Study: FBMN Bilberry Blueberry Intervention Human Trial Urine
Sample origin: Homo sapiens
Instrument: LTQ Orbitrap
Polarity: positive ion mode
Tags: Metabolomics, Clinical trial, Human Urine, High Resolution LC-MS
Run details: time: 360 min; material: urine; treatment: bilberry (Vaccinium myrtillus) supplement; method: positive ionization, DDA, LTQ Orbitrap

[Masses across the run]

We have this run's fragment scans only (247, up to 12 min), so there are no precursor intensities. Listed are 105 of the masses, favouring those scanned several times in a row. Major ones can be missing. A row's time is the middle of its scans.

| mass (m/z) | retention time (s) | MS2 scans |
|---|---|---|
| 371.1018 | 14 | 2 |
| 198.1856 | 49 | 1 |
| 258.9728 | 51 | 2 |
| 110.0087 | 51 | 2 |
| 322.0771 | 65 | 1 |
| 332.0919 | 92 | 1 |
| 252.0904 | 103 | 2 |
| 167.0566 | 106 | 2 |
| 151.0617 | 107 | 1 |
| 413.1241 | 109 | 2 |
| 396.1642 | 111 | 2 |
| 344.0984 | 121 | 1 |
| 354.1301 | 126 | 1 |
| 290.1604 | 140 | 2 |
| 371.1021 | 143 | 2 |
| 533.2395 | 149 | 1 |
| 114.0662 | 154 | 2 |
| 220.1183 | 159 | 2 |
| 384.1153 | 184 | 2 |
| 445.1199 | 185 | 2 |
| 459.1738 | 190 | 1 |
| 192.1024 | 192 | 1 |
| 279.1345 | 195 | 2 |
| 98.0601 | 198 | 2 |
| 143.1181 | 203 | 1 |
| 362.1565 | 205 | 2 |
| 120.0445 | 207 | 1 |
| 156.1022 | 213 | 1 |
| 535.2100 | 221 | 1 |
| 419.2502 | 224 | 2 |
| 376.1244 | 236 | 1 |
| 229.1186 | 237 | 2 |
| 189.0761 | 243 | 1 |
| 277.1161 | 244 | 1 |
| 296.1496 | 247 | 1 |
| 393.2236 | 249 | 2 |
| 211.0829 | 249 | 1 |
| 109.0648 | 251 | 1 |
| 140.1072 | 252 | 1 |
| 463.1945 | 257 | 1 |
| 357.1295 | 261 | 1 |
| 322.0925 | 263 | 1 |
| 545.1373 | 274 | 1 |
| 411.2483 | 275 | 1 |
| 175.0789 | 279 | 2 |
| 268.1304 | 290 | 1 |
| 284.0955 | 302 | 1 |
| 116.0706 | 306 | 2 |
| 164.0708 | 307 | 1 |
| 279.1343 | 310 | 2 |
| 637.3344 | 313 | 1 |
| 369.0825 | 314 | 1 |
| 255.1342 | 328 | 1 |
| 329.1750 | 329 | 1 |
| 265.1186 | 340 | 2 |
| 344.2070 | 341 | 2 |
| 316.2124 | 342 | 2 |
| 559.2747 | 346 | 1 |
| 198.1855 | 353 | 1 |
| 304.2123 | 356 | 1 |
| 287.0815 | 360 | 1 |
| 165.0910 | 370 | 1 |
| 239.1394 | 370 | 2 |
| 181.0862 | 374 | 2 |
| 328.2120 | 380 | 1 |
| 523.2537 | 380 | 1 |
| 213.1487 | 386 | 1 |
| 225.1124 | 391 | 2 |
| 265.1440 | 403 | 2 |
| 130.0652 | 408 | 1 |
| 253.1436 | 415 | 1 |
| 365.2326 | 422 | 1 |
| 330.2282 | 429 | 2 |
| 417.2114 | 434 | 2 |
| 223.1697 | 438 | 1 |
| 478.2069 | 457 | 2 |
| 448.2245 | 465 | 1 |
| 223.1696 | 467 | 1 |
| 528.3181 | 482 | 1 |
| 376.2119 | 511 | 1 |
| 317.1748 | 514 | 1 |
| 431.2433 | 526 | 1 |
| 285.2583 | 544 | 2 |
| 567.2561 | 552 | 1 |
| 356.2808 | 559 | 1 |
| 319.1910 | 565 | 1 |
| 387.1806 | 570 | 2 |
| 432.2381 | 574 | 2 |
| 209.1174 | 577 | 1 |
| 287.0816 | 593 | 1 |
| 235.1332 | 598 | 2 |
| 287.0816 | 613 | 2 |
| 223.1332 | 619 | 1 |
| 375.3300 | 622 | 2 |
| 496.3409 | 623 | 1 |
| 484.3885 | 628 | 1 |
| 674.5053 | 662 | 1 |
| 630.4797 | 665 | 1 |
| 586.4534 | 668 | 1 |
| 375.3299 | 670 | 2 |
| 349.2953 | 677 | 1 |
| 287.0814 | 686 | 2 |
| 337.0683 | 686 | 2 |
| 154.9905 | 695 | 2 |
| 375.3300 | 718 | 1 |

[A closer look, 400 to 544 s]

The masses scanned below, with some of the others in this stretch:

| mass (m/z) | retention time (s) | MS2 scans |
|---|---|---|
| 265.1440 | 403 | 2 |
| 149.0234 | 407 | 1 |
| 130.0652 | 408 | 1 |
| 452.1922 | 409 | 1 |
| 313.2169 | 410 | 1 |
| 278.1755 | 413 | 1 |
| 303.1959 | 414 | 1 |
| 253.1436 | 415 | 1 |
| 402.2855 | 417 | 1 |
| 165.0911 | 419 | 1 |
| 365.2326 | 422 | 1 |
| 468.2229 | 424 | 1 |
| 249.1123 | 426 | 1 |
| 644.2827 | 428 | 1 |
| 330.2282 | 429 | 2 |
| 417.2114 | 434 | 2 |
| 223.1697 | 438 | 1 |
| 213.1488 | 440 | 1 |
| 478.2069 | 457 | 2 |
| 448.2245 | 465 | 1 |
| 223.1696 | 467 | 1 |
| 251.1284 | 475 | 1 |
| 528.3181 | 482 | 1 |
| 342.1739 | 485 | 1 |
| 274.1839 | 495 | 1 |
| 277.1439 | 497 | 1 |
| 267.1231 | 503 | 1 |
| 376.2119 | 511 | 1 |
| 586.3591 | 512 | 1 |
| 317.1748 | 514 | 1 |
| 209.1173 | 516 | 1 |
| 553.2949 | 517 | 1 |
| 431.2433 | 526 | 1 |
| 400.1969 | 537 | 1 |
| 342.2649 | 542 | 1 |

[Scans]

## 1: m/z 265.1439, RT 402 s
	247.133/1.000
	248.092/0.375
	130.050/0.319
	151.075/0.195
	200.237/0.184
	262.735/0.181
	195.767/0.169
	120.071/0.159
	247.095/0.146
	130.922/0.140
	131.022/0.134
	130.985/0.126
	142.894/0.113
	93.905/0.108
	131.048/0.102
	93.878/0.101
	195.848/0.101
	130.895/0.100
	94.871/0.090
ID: Ion formula probably C15H21O4+. Much of the strong signal is not assigned to this ion.

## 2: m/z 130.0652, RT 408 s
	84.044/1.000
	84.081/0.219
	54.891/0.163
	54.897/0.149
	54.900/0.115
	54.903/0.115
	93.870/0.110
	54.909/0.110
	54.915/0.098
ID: Ion formula probably C9H8N+. May be an in-source fragment. Much of the strong signal is not assigned to this ion.

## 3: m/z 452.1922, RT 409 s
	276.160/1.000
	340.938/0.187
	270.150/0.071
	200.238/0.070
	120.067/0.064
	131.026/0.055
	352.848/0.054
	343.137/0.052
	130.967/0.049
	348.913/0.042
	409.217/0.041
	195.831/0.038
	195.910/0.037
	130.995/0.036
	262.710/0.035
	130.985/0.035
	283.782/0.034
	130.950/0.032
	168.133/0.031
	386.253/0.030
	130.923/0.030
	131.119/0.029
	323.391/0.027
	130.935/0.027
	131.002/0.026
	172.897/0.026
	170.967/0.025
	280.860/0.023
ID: Ion formula probably C22H30NO9+. This scan alone may not settle the call.

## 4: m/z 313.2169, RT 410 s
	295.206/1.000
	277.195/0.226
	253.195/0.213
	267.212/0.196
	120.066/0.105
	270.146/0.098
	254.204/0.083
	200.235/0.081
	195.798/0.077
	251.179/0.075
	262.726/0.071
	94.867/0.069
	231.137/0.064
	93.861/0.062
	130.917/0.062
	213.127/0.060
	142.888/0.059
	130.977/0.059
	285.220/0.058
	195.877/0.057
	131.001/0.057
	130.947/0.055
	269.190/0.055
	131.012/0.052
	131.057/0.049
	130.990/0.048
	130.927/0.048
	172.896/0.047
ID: Ion formula probably C21H29O2+. May be an in-source fragment.
Peak assignments: m/z 295.206 C21H27O+; m/z 285.220 C20H29O+; m/z 277.195 C21H25+; m/z 253.195 C19H25+; m/z 251.179 C19H23+; m/z 231.137 C15H19O2+; m/z 213.127 C15H17O+

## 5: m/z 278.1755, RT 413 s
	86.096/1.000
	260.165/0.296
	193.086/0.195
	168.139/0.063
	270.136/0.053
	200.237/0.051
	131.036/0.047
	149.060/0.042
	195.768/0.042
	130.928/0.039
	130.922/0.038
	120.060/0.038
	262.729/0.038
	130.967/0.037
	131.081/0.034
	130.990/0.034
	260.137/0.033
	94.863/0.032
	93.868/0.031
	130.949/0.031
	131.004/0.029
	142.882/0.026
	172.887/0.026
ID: Likely formula C16H23NO3 ([M+H]+, ion C16H24NO3+). This scan alone may not settle the call.
Peak assignments: m/z 260.165 C16H22NO2+; m/z 193.086 C11H13O3+; m/z 168.139 C10H18NO+; m/z 149.060 C9H9O2+; m/z 86.096 C5H12N+

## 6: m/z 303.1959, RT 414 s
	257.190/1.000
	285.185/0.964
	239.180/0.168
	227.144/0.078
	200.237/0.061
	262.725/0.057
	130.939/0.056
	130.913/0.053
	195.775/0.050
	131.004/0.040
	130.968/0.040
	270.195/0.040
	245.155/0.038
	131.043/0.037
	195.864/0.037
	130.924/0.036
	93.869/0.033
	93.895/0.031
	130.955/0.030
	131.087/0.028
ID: Ion formula probably C19H27O3+. May be an in-source fragment.
Peak assignments: m/z 257.190 C18H25O+; m/z 239.180 C18H23+

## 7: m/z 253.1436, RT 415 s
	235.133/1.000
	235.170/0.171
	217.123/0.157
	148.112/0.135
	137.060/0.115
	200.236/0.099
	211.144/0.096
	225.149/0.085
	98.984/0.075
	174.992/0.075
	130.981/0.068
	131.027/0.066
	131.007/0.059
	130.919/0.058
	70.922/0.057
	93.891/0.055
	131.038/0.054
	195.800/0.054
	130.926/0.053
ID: Composition C14H21O4+; not identified further. This scan alone may not settle the call.

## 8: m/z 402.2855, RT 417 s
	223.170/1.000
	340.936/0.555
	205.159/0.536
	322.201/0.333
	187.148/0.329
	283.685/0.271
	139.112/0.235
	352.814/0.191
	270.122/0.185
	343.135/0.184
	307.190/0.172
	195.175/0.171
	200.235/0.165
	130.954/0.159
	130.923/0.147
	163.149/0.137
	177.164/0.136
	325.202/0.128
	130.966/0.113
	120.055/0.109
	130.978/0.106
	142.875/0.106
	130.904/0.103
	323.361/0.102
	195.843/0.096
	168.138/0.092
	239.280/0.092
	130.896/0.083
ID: Tentatively the lipid CAR 14:1;O2 (C21H39NO6, [M+H]+). This scan alone may not settle the call.
Peak assignments: m/z 322.201 C18H28NO4+; m/z 307.190 C18H27O4+; m/z 223.170 C14H23O2+; m/z 205.159 C14H21O+; m/z 195.175 C13H23O+; m/z 187.148 C14H19+; m/z 177.164 C13H21+; m/z 168.138 C10H18NO+; m/z 163.149 C12H19+; m/z 139.112 C9H15O+

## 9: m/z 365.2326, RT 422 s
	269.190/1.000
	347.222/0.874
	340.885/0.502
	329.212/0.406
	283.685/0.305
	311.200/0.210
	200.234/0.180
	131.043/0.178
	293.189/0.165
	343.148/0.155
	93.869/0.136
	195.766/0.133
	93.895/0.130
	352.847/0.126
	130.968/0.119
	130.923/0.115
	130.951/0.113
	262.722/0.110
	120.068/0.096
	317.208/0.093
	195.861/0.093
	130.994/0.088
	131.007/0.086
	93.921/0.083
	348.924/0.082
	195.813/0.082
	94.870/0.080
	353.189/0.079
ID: [M+H]+ of C21H32O5; a weak lead is Tetrahydrocortisone, CC12CCC(O)CC1CCC1C2C(=O)CC2(C)C1CCC2(O)C(=O)CO or something close to it.

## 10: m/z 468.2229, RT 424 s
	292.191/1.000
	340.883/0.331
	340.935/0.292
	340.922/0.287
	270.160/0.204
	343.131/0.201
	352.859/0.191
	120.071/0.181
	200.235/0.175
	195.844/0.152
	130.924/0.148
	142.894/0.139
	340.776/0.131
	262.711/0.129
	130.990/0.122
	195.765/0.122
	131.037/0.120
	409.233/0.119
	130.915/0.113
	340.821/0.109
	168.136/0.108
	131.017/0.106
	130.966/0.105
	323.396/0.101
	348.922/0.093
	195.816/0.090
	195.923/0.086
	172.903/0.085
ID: Neutral losses: C6H8O6 to 292.191.

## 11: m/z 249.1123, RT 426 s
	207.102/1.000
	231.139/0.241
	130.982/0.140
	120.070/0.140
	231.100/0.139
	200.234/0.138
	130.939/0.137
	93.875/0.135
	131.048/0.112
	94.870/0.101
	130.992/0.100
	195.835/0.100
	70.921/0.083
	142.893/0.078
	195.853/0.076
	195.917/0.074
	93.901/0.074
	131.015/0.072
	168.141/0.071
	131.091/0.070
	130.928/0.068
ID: Ion formula probably C14H17O4+.

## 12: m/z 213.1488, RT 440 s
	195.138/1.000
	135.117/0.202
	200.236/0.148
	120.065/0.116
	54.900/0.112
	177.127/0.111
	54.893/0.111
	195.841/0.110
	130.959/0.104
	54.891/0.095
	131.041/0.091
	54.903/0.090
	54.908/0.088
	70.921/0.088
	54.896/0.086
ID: Ion formula probably C12H21O3+.
Peak assignments: m/z 195.138 C12H19O2+; m/z 177.127 C12H17O+; m/z 135.117 C10H15+

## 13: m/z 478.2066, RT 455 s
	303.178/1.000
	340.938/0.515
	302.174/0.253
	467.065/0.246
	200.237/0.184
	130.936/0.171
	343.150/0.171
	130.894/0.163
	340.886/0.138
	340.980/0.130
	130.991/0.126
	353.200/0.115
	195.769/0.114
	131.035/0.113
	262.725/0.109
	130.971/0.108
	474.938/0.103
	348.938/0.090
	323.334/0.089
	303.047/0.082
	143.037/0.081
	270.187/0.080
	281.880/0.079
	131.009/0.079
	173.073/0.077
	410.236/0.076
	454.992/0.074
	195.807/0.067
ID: Ion formula probably C24H32NO9+. Much of the strong signal is not assigned to this ion.

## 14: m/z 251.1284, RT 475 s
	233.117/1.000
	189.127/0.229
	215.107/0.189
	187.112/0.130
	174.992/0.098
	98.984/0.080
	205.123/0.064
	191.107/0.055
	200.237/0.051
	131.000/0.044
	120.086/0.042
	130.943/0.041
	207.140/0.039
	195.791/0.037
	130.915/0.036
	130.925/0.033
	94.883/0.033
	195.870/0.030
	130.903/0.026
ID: Likely formula C14H18O4 ([M+H]+, ion C14H19O4+).
Peak assignments: m/z 233.117 C14H17O3+; m/z 205.123 C13H17O2+; m/z 191.107 C12H15O2+; m/z 189.127 C13H17O+; m/z 187.112 C13H15O+

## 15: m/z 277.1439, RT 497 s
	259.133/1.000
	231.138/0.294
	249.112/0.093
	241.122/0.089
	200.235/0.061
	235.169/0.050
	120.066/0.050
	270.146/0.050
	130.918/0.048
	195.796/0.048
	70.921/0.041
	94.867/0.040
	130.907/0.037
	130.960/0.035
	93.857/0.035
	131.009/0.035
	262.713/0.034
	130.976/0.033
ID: Ion formula probably C16H21O4+.
Peak assignments: m/z 259.133 C16H19O3+; m/z 249.112 C14H17O4+; m/z 241.122 C16H17O2+; m/z 231.138 C15H19O2+

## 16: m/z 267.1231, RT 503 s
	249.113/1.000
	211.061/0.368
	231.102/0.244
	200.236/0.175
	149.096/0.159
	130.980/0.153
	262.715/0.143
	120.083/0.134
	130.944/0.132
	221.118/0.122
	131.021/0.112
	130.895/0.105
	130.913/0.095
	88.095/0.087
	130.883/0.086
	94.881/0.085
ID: Neutral losses: H2O to 249.113, 2 H2O to 231.102, CH2O2 to 221.118, C4H8 to 211.061.

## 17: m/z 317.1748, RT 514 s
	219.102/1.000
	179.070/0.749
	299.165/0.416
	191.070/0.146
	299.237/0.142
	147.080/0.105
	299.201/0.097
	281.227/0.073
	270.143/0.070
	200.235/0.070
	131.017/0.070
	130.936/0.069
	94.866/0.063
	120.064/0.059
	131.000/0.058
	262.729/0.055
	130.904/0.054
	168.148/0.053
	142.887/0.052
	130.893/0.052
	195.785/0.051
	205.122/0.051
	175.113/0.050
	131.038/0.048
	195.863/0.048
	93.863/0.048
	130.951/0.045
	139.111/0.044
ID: Likely formula C19H24O4 ([M+H]+, ion C19H25O4+).
Peak assignments: m/z 219.102 C13H15O3+; m/z 205.122 C13H17O2+; m/z 191.070 C11H11O3+; m/z 179.070 C10H11O3+; m/z 147.080 C10H11O+; m/z 139.111 C9H15O+

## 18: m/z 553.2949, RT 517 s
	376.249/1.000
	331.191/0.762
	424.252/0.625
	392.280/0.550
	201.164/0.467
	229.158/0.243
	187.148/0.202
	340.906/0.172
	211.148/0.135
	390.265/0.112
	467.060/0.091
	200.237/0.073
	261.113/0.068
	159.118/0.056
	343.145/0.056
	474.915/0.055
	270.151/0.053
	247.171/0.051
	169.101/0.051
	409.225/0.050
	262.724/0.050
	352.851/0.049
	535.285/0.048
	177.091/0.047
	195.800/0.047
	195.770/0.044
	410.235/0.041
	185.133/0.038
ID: Ion formula probably C28H45N2O7S+.
Peak assignments: m/z 424.252 C26H36N2OS+•; m/z 410.235 C22H36NO4S+; m/z 409.225 C19H37O7S+; m/z 392.280 C26H36N2O+•; m/z 390.265 C26H34N2O+•; m/z 376.249 C22H34NO4+; m/z 331.191 C20H27O4+; m/z 270.151 C14H24NO2S+; m/z 229.158 C16H21O+; m/z 211.148 C16H19+; m/z 201.164 C15H21+; m/z 187.148 C14H19+; m/z 177.091 C11H13O2+; m/z 169.101 C13H13+

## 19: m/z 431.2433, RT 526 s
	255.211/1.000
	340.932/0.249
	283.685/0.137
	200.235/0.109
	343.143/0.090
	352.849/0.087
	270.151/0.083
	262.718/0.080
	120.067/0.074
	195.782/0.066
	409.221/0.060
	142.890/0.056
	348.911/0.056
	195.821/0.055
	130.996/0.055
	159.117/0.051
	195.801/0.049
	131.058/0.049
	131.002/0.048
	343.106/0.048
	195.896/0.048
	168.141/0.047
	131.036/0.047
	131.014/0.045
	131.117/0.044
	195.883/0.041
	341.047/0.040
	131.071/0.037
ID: Ion formula probably C25H35O6+. This scan alone may not settle the call.
Peak assignments: m/z 255.211 C19H27+; m/z 159.117 C12H15+

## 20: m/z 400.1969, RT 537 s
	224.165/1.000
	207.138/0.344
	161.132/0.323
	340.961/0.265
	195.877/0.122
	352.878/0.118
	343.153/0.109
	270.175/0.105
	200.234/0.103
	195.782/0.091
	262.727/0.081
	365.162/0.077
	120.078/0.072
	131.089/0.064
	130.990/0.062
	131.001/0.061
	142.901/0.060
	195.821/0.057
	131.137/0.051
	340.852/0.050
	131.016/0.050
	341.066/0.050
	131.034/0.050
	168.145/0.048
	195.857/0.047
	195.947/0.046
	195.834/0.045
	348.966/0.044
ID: Ion formula probably C19H30NO8+.
Peak assignments: m/z 224.165 C13H22NO2+; m/z 207.138 C13H19O2+; m/z 161.132 C12H17+; m/z 131.034 C5H7O4+

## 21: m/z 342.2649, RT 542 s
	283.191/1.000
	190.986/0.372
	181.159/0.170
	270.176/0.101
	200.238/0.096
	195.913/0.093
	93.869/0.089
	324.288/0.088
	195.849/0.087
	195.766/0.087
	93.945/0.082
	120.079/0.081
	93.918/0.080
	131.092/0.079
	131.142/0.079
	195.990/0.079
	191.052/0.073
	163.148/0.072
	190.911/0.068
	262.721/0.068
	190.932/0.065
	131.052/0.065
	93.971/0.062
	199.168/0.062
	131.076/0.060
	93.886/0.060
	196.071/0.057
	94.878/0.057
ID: Composition C19H36NO4+; not identified further. This scan alone may not settle the call.
Peak assignments: m/z 283.191 C16H27O4+; m/z 199.168 C12H23O2+; m/z 181.159 C12H21O+; m/z 163.148 C12H19+; m/z 131.142 C8H19O+

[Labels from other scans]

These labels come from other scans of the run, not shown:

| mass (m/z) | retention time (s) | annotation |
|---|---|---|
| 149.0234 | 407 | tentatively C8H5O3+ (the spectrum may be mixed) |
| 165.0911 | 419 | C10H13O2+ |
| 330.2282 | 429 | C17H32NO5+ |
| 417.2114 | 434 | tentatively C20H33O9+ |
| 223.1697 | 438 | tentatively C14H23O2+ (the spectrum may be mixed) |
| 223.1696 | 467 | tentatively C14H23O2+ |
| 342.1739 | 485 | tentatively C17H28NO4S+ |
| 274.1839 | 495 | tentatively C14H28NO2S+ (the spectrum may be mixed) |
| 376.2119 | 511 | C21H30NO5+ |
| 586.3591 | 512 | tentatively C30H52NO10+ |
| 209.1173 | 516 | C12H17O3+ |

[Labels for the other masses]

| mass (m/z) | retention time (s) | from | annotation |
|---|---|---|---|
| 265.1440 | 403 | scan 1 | tentatively C15H21O4+ (the spectrum may be mixed) |
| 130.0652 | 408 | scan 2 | tentatively C9H8N+ (the spectrum may be mixed) |
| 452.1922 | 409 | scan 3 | tentatively C22H30NO9+ |
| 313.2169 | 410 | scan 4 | tentatively C21H29O2+ |
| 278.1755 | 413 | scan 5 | probably C16H23NO3 [M+H]+ |
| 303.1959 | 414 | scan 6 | tentatively C19H27O3+ |
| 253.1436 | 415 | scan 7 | probably C14H21O4+ |
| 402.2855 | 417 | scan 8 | tentatively CAR 14:1;O2, C21H39NO6 [M+H]+ |
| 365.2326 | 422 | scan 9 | tentatively Tetrahydrocortisone or an isomer, C21H32O5 [M+H]+ |
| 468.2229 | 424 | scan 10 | not assigned |
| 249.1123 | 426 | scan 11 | tentatively C14H17O4+ |
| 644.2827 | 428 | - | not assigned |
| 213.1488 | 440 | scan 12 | tentatively C12H21O3+ |
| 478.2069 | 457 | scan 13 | tentatively C24H32NO9+ (the spectrum may be mixed) |
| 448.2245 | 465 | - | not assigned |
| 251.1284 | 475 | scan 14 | probably C14H18O4 [M+H]+ |
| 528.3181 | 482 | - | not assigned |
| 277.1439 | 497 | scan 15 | tentatively C16H21O4+ |
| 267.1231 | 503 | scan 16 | not assigned |
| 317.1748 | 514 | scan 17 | probably C19H24O4 [M+H]+ |
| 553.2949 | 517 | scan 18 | tentatively C28H45N2O7S+ |
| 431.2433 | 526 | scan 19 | tentatively C25H35O6+ |
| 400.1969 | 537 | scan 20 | tentatively C19H30NO8+ |
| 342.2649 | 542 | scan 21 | probably C19H36NO4+ |